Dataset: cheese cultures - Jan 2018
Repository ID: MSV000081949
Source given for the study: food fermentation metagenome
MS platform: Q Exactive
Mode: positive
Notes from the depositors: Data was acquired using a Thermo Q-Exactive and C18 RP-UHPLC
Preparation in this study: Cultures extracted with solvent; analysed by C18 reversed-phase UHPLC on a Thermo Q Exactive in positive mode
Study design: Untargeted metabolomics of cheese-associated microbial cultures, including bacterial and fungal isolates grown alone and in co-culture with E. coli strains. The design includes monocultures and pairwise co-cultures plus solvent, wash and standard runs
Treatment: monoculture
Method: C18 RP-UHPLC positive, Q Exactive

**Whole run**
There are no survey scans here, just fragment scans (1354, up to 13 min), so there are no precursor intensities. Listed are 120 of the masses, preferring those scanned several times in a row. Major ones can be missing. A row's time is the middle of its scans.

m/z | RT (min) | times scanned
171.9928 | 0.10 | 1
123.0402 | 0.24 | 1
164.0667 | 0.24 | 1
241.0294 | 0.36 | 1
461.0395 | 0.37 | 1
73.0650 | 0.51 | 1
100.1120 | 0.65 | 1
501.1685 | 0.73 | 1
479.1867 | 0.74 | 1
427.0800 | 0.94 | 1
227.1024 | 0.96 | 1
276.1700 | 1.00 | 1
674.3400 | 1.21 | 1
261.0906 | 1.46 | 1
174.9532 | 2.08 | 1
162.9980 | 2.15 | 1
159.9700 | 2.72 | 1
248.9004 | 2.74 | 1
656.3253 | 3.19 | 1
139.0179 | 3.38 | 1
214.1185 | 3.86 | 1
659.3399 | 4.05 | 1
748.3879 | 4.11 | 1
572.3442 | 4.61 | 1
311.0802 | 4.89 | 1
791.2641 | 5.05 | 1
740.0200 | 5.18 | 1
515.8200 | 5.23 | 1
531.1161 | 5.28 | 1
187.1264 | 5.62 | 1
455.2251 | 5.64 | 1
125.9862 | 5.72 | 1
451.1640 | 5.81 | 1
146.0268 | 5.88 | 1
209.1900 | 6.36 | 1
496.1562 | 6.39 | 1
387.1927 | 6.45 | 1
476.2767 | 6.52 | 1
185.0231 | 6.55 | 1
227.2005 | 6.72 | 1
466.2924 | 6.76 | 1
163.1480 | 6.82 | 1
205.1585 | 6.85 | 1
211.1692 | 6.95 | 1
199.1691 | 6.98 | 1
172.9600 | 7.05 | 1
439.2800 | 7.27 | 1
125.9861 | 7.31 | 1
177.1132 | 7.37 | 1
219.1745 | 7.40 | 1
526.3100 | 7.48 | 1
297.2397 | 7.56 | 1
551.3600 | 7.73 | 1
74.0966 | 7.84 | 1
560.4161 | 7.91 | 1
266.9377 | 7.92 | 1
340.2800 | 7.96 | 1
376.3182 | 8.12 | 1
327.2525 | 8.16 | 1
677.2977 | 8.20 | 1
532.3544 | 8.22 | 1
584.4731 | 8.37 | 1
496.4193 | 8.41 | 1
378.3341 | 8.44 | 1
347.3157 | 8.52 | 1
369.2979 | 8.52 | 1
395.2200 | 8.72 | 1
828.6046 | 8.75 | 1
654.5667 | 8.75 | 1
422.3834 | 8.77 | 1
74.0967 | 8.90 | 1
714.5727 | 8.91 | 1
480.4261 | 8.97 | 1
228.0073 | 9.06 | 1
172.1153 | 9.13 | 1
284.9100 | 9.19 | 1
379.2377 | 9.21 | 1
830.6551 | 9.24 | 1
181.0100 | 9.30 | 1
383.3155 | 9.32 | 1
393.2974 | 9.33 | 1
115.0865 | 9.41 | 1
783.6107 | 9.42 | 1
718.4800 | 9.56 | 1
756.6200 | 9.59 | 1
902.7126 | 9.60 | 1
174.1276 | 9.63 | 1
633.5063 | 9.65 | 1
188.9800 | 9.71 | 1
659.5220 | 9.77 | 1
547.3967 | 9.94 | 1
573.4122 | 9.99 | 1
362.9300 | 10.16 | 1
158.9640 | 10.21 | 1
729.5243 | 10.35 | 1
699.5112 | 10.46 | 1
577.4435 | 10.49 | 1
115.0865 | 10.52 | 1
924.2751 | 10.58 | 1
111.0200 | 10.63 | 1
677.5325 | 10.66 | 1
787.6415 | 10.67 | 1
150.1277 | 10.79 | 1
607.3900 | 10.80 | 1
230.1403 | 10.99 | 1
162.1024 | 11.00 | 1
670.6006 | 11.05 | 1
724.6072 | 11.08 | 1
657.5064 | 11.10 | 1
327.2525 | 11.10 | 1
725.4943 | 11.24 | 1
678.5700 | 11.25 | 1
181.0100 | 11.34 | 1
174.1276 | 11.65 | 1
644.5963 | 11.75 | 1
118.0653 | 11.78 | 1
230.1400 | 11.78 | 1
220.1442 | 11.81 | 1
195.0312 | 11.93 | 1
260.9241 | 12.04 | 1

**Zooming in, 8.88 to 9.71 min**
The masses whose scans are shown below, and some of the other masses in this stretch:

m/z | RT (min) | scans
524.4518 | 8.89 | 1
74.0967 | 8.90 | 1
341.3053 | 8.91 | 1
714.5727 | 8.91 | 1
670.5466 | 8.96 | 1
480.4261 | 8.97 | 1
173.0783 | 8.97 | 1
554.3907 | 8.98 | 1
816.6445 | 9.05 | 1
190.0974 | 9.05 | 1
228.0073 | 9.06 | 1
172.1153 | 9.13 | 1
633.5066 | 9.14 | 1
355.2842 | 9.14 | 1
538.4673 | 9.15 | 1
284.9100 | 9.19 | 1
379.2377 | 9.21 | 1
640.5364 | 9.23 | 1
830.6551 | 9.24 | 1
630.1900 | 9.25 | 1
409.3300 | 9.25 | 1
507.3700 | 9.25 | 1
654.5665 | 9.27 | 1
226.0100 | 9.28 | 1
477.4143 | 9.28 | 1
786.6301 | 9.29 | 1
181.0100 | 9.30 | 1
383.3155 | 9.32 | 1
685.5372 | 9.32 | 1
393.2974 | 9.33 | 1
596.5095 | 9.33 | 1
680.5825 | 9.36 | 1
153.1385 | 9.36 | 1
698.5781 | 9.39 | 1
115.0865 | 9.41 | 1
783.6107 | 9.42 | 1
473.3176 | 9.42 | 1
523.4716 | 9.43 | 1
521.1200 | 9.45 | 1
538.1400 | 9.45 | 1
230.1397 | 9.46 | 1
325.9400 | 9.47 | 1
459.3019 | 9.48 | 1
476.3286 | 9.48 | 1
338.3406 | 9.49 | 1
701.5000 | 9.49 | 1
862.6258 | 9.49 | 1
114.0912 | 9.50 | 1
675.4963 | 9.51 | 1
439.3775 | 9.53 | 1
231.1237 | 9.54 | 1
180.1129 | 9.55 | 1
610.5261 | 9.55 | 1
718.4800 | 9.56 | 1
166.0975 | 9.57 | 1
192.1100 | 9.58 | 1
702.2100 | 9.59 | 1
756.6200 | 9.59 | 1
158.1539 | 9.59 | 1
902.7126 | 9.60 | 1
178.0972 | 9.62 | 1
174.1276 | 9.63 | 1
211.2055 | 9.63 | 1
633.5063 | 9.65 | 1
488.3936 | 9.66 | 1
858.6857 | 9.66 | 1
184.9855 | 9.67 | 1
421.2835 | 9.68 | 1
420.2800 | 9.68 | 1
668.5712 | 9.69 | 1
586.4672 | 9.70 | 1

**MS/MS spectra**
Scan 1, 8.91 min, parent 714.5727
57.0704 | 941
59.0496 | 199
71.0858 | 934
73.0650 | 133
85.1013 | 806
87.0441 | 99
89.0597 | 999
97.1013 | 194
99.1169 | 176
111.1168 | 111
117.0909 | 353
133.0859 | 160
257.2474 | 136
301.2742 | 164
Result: Ion C37H80NO11+, likely [M+NH4]+ of C37H76O11; structure open. Likely class: Organooxygen compounds.
Peaks:
  301.2742 C18H37O3+
  257.2474 C16H33O2+
  117.0909 C6H13O2+
  111.1168 C8H15+
  99.1169 C7H15+
  97.1013 C7H13+
  87.0441 C4H7O2+
  85.1013 C6H13+
  73.0650 C4H9O+
  71.0858 C5H11+
  59.0496 C3H7O+
  57.0704 C4H9+

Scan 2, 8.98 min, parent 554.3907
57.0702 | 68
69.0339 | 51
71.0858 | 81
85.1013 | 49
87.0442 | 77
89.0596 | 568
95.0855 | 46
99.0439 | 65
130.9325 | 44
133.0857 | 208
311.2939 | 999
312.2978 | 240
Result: Fragments with one fitting formula: 133.0857 C6H13O3+, 99.0439 C5H7O2+, 89.0596 C4H9O2+, 87.0442 C4H7O2+, 71.0858 C5H11+, 69.0339 C4H5O+, 57.0702 C4H9+. Often a marker: 133.0857 (polyethylene glycol unit), 89.0596 (polyethylene glycol unit); isomers are possible. Tentative formulas, best first: C27H56NO10+, score 0.31. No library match.

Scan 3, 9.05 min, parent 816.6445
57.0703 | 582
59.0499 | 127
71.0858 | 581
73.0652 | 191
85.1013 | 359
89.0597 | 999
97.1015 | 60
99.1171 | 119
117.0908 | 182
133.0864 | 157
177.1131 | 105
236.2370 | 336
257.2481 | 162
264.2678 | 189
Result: The ion is C42H90NO13+. Likely class: Organooxygen compounds.
Peaks:
  264.2678 C18H34N+
  257.2481 C16H33O2+
  236.2370 C16H30N+
  133.0864 C6H13O3+
  117.0908 C6H13O2+
  99.1171 C7H15+
  97.1015 C7H13+
  89.0597 C4H9O2+
  85.1013 C6H13+
  73.0652 C4H9O+
  71.0858 C5H11+
  59.0499 C3H7O+
  57.0703 C4H9+

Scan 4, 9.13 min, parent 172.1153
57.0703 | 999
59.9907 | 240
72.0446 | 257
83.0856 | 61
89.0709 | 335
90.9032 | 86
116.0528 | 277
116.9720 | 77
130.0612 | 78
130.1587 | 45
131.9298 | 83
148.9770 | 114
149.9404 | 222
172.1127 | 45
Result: Ion C9H18NS+, likely [M+H]+ of C9H17NS; structure open.
Ranked candidates for C9H17NS [M+H]+:
  CC(C)CCCCCN=C=S (in silico), p=15%
  1-isothiocyanato-2,4,4-trimethylpentane, CC(CN=C=S)CC(C)(C)C, p=9%
  2-isothiocyanato-2,4,4-trimethylpentane, CC(C)(C)CC(C)(C)N=C=S, p=7%
  not listed, p=69%
Peaks:
  116.0528 C5H10NS+ (C4H8 lost)
  83.0856 C6H11+ (C3H7NS lost)
  59.9907 CH2NS+
  57.0703 C4H9+

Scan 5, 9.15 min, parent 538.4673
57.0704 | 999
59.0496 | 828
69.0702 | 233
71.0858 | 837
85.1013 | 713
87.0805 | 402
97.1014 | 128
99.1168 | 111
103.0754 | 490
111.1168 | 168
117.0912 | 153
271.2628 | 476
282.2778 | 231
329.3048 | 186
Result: The ion is C29H64NO7+. Likely class: Organooxygen compounds.
Peaks:
  282.2778 C18H36NO+
  271.2628 C17H35O2+
  117.0912 C6H13O2+
  111.1168 C8H15+
  103.0754 C5H11O2+
  99.1168 C7H15+
  97.1014 C7H13+
  87.0805 C5H11O+
  85.1013 C6H13+
  71.0858 C5H11+
  69.0702 C5H9+
  59.0496 C3H7O+
  57.0704 C4H9+

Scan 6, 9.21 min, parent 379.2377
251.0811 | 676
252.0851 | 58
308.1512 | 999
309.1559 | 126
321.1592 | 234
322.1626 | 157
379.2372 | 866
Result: Ion C24H31N2O2+, likely [M+H]+ of C24H30N2O2; structure open. Likely class: Anthracenes.
Ranked candidates for C24H30N2O2 [M+H]+:
  1,4-bis(pentylamino)anthracene-9,10-dione, CCCCCNc1ccc(NCCCCC)c2c1C(=O)c1ccccc1C2=O, p=48%
  1,4-bis(3-methylbutylamino)anthracene-9,10-dione, CC(C)CCNc1ccc(NCCC(C)C)c2c1C(=O)c1ccccc1C2=O, p=5%
  1,4-bis(2-methylbutylamino)anthracene-9,10-dione, CCC(C)CNc1ccc(NCC(C)CC)c2c1C(=O)c1ccccc1C2=O, p=4%
  1,5-bis(pentylamino)anthracene-9,10-dione, CCCCCNc1cccc2c1C(=O)c1cccc(NCCCCC)c1C2=O, p=3%
  not listed, p=40%
Peaks:
  379.2372 precursor
  321.1592 C20H21N2O2+ (C4H10 lost)
  308.1512 C19H20N2O2+•
  251.0811 C15H11N2O2+

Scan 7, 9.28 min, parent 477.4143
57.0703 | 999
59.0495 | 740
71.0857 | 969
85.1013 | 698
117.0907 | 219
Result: Ion C27H57O6+, likely [M+H]+ of C27H56O6; structure open. Likely class: Organooxygen compounds.
Ranked candidates for C27H56O6 [M+H]+:
  CCCCCCCCCCCCOCC(C)OCC(C)OCC(C)OCC(C)OCC(C)O (in silico), p=16%
  CCCCCCCCCCCCOC(C)COC(C)COC(C)COC(C)COC(C)CO, p=16%
  not listed, p=68%
Peaks:
  117.0907 C6H13O2+
  85.1013 C6H13+
  71.0857 C5H11+
  59.0495 C3H7O+
  57.0703 C4H9+

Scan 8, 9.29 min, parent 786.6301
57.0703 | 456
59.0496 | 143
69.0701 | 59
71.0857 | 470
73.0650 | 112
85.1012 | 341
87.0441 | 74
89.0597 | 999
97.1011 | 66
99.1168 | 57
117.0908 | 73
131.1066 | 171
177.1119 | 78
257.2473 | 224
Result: Ion C41H88NO12+, likely [M+NH4]+ of C41H84O12; structure open. Likely class: Organooxygen compounds.
Ranked candidates for C41H84O12 [M+NH4]+:
  CCCCCCCCCCCCOCC(C)OCC(C)OCC(C)OCC(C)OCC(C)OCC(C)OCC(C)OCCOCCOCCOCCO (in silico), p=9%
  CCCCCCCCCCCCCCOCC(C)OCC(C)OCC(C)OCC(C)OCC(C)OCCOCCOCCOCCOCCOCCO, p=7%
  CCCCCCCCCCCCCOCC(C)OCC(C)OCC(C)OCC(C)OCC(C)OCC(C)OCCOCCOCCOCCOCCO, p=7%
  not listed, p=77%
Peaks:
  257.2473 C16H33O2+
  131.1066 C7H15O2+
  117.0908 C6H13O2+
  99.1168 C7H15+
  97.1011 C7H13+
  87.0441 C4H7O2+
  85.1012 C6H13+
  73.0650 C4H9O+
  71.0857 C5H11+
  69.0701 C5H9+
  59.0496 C3H7O+
  57.0703 C4H9+

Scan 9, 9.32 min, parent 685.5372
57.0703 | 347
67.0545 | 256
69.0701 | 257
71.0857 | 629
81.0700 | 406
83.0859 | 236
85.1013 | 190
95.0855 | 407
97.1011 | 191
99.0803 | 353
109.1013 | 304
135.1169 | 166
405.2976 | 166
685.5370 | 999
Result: Ion C41H74NaO6+, likely [M+Na]+ of C41H74O6; structure open. Likely class: Glycerolipids.
Peaks:
  685.5370 precursor
  405.2976 C23H42NaO4+
  135.1169 C10H15+
  109.1013 C8H13+
  99.0803 C6H11O+
  97.1011 C7H13+
  95.0855 C7H11+
  85.1013 C6H13+
  83.0859 C6H11+
  81.0700 C6H9+
  71.0857 C5H11+
  69.0701 C5H9+
  67.0545 C5H7+
  57.0703 C4H9+

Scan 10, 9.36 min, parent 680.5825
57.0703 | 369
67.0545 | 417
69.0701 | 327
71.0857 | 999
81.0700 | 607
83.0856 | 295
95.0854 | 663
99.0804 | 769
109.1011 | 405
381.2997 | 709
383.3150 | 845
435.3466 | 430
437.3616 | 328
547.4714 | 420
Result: Appears at about the same time as scan 9, and together they fit one molecule, C41H74O6, as [M+Na]+ there and [M+NH4]+ here. Level 3: TG 38:2 | C41H74O6 | [M+NH4]+.
Peaks:
  547.4714 C35H63O4+
  437.3616 C27H49O4+
  435.3466 C27H47O4+
  383.3150 C23H43O4+
  381.2997 C23H41O4+
  109.1011 C8H13+
  99.0804 C6H11O+
  95.0854 C7H11+
  83.0856 C6H11+
  81.0700 C6H9+
  71.0857 C5H11+
  69.0701 C5H9+
  67.0545 C5H7+
  57.0703 C4H9+

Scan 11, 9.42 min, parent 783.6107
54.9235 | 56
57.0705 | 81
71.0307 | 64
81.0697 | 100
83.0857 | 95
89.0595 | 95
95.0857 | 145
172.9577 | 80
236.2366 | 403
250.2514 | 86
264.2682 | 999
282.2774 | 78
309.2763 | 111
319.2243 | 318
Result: Fragments with one fitting formula: 95.0857 C7H11+, 89.0595 C4H9O2+, 83.0857 C6H11+, 81.0697 C6H9+, 57.0705 C4H9+. Formula: undetermined. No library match.

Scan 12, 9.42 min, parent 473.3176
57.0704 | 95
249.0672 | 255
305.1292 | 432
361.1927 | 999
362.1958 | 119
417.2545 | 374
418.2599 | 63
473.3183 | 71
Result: Ion C29H46O3P+, likely [M+H]+ of C29H45O3P; structure open. Likely class: Benzene and substituted derivatives.
Ranked candidates for C29H45O3P [M+H]+:
  CC(C)(C)c1ccc(OP(C)(=O)Oc2ccc(C(C)(C)C)cc2C(C)(C)C)c(C(C)(C)C)c1, p=25%
  bis(2,4-ditert-butylphenyl) methyl phosphite, COP(Oc1ccc(C(C)(C)C)cc1C(C)(C)C)Oc1ccc(C(C)(C)C)cc1C(C)(C)C, p=14%
  Cc1cc(C(C)(C)C)c(OP(O)Oc2ccc(C(C)(C)C)cc2C(C)(C)C)c(C(C)(C)C)c1, p=11%
  not listed, p=50%
Peaks:
  473.3183 precursor
  417.2545 C25H38O3P+ (C4H8 lost)
  361.1927 C21H30O3P+
  305.1292 C17H22O3P+
  249.0672 C13H14O3P+
  57.0704 C4H9+

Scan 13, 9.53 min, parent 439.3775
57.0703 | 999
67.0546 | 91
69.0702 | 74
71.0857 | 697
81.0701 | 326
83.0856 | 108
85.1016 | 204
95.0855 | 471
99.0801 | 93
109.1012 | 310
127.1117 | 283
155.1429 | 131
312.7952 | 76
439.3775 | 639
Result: The ion is C27H51O4+. Likely class: Glycerolipids. May be an in-source fragment.
Peaks:
  439.3775 precursor
  155.1429 C10H19O+
  127.1117 C8H15O+
  109.1012 C8H13+
  99.0801 C6H11O+
  95.0855 C7H11+
  85.1016 C6H13+
  83.0856 C6H11+
  81.0701 C6H9+
  71.0857 C5H11+
  69.0702 C5H9+
  67.0546 C5H7+
  57.0703 C4H9+

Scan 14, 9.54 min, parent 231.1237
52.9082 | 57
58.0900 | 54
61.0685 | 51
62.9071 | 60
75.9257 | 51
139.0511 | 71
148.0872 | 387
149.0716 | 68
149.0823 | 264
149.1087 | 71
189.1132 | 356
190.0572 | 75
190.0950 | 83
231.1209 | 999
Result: Precursor loses C2H2O to 189.1132. Fragments with one fitting formula: 149.0823 C7H9N4+. Tentative formulas, best first: C12H15N4O+, score 0.43. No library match.

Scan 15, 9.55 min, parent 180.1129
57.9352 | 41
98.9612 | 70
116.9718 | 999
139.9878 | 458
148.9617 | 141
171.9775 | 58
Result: Reads as inorganic or metal-containing ion. This scan alone may not settle the call.

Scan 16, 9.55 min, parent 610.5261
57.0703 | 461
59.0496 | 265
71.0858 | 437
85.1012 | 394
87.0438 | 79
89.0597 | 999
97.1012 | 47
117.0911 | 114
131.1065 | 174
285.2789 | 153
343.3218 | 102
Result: Ion C33H72NO8+, likely [M+NH4]+ of C33H68O8; structure open. Likely class: Organooxygen compounds.
Ranked candidates for C33H68O8 [M+NH4]+:
  CCCCCCCCCCCCCCCOCC(C)OCC(C)OCC(C)OCC(C)OCCOCCOCCO, p=20%
  CCCCCCCCCCCCCCOCC(C)OCC(C)OCC(C)OCC(C)OCC(C)OCCOCCO, p=11%
  not listed, p=69%
Peaks:
  285.2789 C18H37O2+
  131.1065 C7H15O2+
  117.0911 C6H13O2+
  97.1012 C7H13+
  87.0438 C4H7O2+
  85.1012 C6H13+
  71.0858 C5H11+
  59.0496 C3H7O+
  57.0703 C4H9+

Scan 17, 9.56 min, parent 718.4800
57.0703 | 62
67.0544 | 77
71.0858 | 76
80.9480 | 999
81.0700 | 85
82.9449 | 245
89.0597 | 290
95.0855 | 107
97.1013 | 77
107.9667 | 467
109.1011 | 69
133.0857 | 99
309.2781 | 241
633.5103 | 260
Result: Fragments with one fitting formula: 133.0857 C6H13O3+, 109.1011 C8H13+, 97.1013 C7H13+, 95.0855 C7H11+, 89.0597 C4H9O2+, 81.0700 C6H9+, 71.0858 C5H11+, 67.0544 C5H7+, 57.0703 C4H9+. Often a marker: 89.0597 (polyethylene glycol unit); isomers are possible. Formula: undetermined. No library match.

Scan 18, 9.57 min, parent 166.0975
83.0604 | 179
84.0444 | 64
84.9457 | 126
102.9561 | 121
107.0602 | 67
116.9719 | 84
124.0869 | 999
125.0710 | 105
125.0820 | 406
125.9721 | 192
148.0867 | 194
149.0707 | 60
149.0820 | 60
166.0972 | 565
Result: Ion C8H12N3O+, likely [M+H]+ of C8H11N3O; structure open.
Ranked candidates for C8H11N3O [M+H]+:
  N-(2,5-dimethylpyrimidin-4-yl)acetamide, CC(=O)Nc1nc(C)ncc1C (in silico), p=9%
  CC(=O)Nc1cnc(C)nc1C (in silico), p=4%
  CC(=O)Nc1nc(C)cnc1C (in silico), p=4%
  not listed, p=83%
Peaks:
  166.0972 precursor
  149.0707 C8H9N2O+ (NH3 lost)
  148.0867 C8H10N3+ (H2O lost)
  125.0710 C6H9N2O+ (C2H3N lost)
  124.0869 C6H10N3+ (C2H2O lost)
  107.0602 C6H7N2+ (C2H5NO lost)
  84.0444 C4H6NO+ (C4H6N2 lost)
  83.0604 C4H7N2+ (C4H5NO lost)

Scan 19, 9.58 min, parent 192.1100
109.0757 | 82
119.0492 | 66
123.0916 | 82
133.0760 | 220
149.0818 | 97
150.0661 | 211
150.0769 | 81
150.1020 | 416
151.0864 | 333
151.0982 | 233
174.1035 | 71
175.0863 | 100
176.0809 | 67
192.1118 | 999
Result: Fragments with one fitting formula: 150.1020 C8H12N3+, 123.0916 C7H11N2+, 109.0757 C6H9N2+. Formula: undetermined. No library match.

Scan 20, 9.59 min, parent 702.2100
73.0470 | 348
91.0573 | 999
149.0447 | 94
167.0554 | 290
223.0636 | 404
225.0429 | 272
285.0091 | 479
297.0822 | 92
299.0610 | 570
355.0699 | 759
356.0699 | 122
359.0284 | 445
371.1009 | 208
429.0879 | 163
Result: Reads as siloxane background ion.

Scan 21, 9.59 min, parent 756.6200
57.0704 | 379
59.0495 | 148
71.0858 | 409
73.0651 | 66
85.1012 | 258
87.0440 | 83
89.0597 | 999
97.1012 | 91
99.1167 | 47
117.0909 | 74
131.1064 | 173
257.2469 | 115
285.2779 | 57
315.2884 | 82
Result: [M+NH4]+ of C40H82O11; a weak lead is CCCCCCCCCCCCCCCOCC(C)OCC(C)OCC(C)OCC(C)OCC(C)OCCOCCOCCOCCOCCO or something close to it. Likely class: Organooxygen compounds.
Peaks:
  315.2884 C19H39O3+
  285.2779 C18H37O2+
  257.2469 C16H33O2+
  131.1064 C7H15O2+
  117.0909 C6H13O2+
  99.1167 C7H15+
  97.1012 C7H13+
  87.0440 C4H7O2+
  85.1012 C6H13+
  73.0651 C4H9O+
  71.0858 C5H11+
  59.0495 C3H7O+
  57.0704 C4H9+

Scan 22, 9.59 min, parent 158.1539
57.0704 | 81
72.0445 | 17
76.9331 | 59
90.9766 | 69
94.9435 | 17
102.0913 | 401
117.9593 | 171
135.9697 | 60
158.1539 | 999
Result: Ion C9H20NO+, likely [M+H]+ of C9H19NO; structure open.
Peaks:
  158.1539 precursor
  102.0913 C5H12NO+ (C4H8 lost)
  72.0445 C3H6NO+ (C6H14 lost)
  57.0704 C4H9+

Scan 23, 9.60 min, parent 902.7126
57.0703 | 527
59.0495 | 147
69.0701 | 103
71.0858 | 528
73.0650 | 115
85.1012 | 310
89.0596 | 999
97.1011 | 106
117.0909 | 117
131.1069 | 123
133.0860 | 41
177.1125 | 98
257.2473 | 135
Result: Fragments with one fitting formula: 131.1069 C7H15O2+, 117.0909 C6H13O2+, 97.1011 C7H13+, 89.0596 C4H9O2+, 85.1012 C6H13+, 73.0650 C4H9O+, 71.0858 C5H11+, 69.0701 C5H9+, 59.0495 C3H7O+, 57.0703 C4H9+. Often a marker: 89.0596 (polyethylene glycol unit); isomers are possible. Formula: undetermined. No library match.

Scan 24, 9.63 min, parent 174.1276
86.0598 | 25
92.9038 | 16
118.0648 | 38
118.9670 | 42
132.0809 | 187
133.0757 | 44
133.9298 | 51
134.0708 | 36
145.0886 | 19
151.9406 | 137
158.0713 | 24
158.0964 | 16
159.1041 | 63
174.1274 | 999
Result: Likely 2,2,4-Trimethyl-1,2-dihydroquinoline, CC1=CC(C)(C)Nc2ccccc21 (C12H15N, [M+H]+).

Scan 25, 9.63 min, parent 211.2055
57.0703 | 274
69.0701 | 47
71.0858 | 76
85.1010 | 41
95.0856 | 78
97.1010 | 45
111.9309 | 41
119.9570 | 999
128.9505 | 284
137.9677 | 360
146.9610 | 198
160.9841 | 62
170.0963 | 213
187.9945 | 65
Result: The ion is C14H27O+. Some main peaks are unassigned, so the spectrum may be mixed.

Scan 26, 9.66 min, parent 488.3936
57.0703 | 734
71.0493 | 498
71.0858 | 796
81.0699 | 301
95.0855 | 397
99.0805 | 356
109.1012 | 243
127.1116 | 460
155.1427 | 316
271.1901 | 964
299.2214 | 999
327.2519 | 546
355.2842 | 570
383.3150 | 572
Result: Best ion formula, uncertain: C27H54NO6+.
Peaks:
  383.3150 C23H43O4+
  355.2842 C21H39O4+
  327.2519 C19H35O4+
  299.2214 C17H31O4+
  271.1901 C15H27O4+
  155.1427 C10H19O+
  127.1116 C8H15O+
  109.1012 C8H13+
  99.0805 C6H11O+
  95.0855 C7H11+
  81.0699 C6H9+
  71.0858 C5H11+
  71.0493 C4H7O+
  57.0703 C4H9+

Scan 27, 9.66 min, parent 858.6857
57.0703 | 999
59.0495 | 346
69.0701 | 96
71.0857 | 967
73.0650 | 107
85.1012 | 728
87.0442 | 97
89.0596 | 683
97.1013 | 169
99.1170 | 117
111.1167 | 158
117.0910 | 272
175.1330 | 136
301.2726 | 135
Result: Ion C45H96NO13+, likely [M+NH4]+ of C45H92O13; structure open. Likely class: Organooxygen compounds.
Ranked candidates for C45H92O13 [M+NH4]+:
  CCCCCCCCCCCCOCCOCCOCCOCCOCCOCCOCCOCCOCCOCCOCCOCCOCCCCCCCCC (in silico), p=13%
  CCCCCCCCCCCCCCCOCC(C)OCC(C)OCC(C)OCC(C)OCC(C)OCC(C)OCCOCCOCCOCCOCCOCCO, p=7%
  not listed, p=80%
Peaks:
  301.2726 C18H37O3+
  175.1330 C9H19O3+
  117.0910 C6H13O2+
  111.1167 C8H15+
  99.1170 C7H15+
  97.1013 C7H13+
  87.0442 C4H7O2+
  85.1012 C6H13+
  73.0650 C4H9O+
  71.0857 C5H11+
  69.0701 C5H9+
  59.0495 C3H7O+
  57.0703 C4H9+

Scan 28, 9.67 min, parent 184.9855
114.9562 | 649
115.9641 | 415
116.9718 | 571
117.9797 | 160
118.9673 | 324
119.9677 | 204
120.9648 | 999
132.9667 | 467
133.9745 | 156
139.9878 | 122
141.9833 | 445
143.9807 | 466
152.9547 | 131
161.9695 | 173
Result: Reads as inorganic or metal-containing ion.

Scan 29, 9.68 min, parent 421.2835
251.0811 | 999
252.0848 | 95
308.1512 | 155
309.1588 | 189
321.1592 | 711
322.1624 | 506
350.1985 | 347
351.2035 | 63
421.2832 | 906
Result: Ion C27H37N2O2+, likely [M+H]+ of C27H36N2O2; structure open. Likely class: Anthracenes.
Ranked candidates for C27H36N2O2 [M+H]+:
  1-(2-ethylhexylamino)-4-(pentylamino)anthracene-9,10-dione, CCCCCNc1ccc(NCC(CC)CCCC)c2c1C(=O)c1ccccc1C2=O, p=10%
  CCCCCCCCNc1ccc(NCCCCC)c2c1C(=O)c1ccccc1C2=O (in silico), p=9%
  CCCCC(CC)CNc1ccc(NCCC(C)C)c2c1C(=O)c1ccccc1C2=O, p=9%
  not listed, p=72%
Peaks:
  421.2832 precursor
  350.1985 C22H26N2O2+•
  321.1592 C20H21N2O2+
  309.1588 C19H21N2O2+
  308.1512 C19H20N2O2+•
  251.0811 C15H11N2O2+

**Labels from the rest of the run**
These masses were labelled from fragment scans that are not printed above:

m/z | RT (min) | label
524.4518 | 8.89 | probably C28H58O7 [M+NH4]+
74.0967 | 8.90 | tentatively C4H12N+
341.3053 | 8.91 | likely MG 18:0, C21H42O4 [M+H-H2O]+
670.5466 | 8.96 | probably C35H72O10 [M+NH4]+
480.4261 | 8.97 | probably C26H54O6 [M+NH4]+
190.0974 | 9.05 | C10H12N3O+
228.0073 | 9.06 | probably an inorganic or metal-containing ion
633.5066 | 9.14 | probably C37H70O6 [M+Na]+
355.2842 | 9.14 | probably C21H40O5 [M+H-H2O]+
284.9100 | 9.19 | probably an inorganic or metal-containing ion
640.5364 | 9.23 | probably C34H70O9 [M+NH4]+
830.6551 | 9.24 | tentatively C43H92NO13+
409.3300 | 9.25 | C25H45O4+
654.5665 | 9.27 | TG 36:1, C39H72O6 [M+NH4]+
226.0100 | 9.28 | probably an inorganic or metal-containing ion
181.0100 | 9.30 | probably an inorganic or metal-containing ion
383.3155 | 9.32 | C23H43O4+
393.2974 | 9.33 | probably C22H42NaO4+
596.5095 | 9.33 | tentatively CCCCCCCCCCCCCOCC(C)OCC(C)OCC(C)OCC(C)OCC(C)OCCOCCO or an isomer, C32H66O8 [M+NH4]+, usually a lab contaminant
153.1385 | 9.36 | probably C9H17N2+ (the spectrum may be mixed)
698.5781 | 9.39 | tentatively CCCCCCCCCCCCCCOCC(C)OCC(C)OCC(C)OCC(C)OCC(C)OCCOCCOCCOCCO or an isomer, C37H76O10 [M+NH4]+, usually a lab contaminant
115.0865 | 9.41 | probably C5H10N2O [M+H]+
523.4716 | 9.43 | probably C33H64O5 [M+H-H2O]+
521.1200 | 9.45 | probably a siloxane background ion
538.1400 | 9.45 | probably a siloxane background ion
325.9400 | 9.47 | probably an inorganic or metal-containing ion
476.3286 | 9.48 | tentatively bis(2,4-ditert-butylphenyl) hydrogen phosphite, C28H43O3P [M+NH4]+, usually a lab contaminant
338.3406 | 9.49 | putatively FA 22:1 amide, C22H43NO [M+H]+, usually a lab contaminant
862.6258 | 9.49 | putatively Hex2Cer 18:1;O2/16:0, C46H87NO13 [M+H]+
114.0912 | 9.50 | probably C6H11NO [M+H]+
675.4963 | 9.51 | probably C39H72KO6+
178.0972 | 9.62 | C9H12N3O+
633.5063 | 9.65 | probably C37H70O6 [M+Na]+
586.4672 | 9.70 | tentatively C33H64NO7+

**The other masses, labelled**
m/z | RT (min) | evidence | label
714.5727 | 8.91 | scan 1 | probably C37H76O11 [M+NH4]+
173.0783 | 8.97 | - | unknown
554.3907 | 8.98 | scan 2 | unknown
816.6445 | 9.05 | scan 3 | C42H90NO13+
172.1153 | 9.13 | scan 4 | probably C9H17NS [M+H]+
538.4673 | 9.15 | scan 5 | C29H64NO7+
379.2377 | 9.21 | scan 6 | probably C24H30N2O2 [M+H]+
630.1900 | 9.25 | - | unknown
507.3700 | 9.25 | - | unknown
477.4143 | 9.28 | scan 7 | probably C27H56O6 [M+H]+
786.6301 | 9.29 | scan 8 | probably C41H84O12 [M+NH4]+
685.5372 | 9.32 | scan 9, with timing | probably [M+Na]+ of the molecule that gives 680.5825 (TG 38:2)
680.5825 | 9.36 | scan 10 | TG 38:2, C41H74O6 [M+NH4]+
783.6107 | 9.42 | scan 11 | unknown
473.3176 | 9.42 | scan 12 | probably C29H45O3P [M+H]+
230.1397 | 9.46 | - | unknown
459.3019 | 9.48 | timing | probably [M+H]+ of the molecule that gives 476.3286 (C28H43O3P), usually a lab contaminant
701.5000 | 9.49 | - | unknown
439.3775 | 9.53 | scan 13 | C27H51O4+
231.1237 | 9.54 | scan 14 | unknown
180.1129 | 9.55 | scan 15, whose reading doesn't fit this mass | unknown
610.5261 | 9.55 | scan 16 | probably C33H68O8 [M+NH4]+
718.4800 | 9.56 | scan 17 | unknown
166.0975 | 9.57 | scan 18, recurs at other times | probably C8H11N3O [M+H]+ (perhaps background, or a peak's tail)
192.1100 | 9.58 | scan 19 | unknown
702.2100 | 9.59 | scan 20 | probably a siloxane background ion
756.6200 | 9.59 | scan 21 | tentatively CCCCCCCCCCCCCCCOCC(C)OCC(C)OCC(C)OCC(C)OCC(C)OCCOCCOCCOCCOCCO or an isomer, C40H82O11 [M+NH4]+, usually a lab contaminant
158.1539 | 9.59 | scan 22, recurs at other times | probably C9H19NO [M+H]+ (perhaps background, or a peak's tail)
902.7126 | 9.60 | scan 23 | unknown
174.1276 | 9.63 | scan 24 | likely 2,2,4-Trimethyl-1,2-dihydroquinoline, C12H15N [M+H]+, usually a lab contaminant
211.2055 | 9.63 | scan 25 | probably C14H27O+ (the spectrum may be mixed)
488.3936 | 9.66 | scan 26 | tentatively C27H54NO6+
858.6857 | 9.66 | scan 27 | probably C45H92O13 [M+NH4]+
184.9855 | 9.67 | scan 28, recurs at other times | probably an inorganic or metal-containing ion (perhaps background, or a peak's tail)
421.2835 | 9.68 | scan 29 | probably C27H36N2O2 [M+H]+
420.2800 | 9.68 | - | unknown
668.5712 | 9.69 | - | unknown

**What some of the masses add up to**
- At 9.36 min, 2 masses probably come from one molecule, TG 38:2 (C41H74O6): 680.5825 [M+NH4]+ and 685.5372 [M+Na]+.
- At 9.48 min, 2 masses probably come from one molecule, tentatively bis(2,4-ditert-butylphenyl) hydrogen phosphite (C28H43O3P), usually a lab contaminant: 476.3286 [M+NH4]+ and 459.3019 [M+H]+.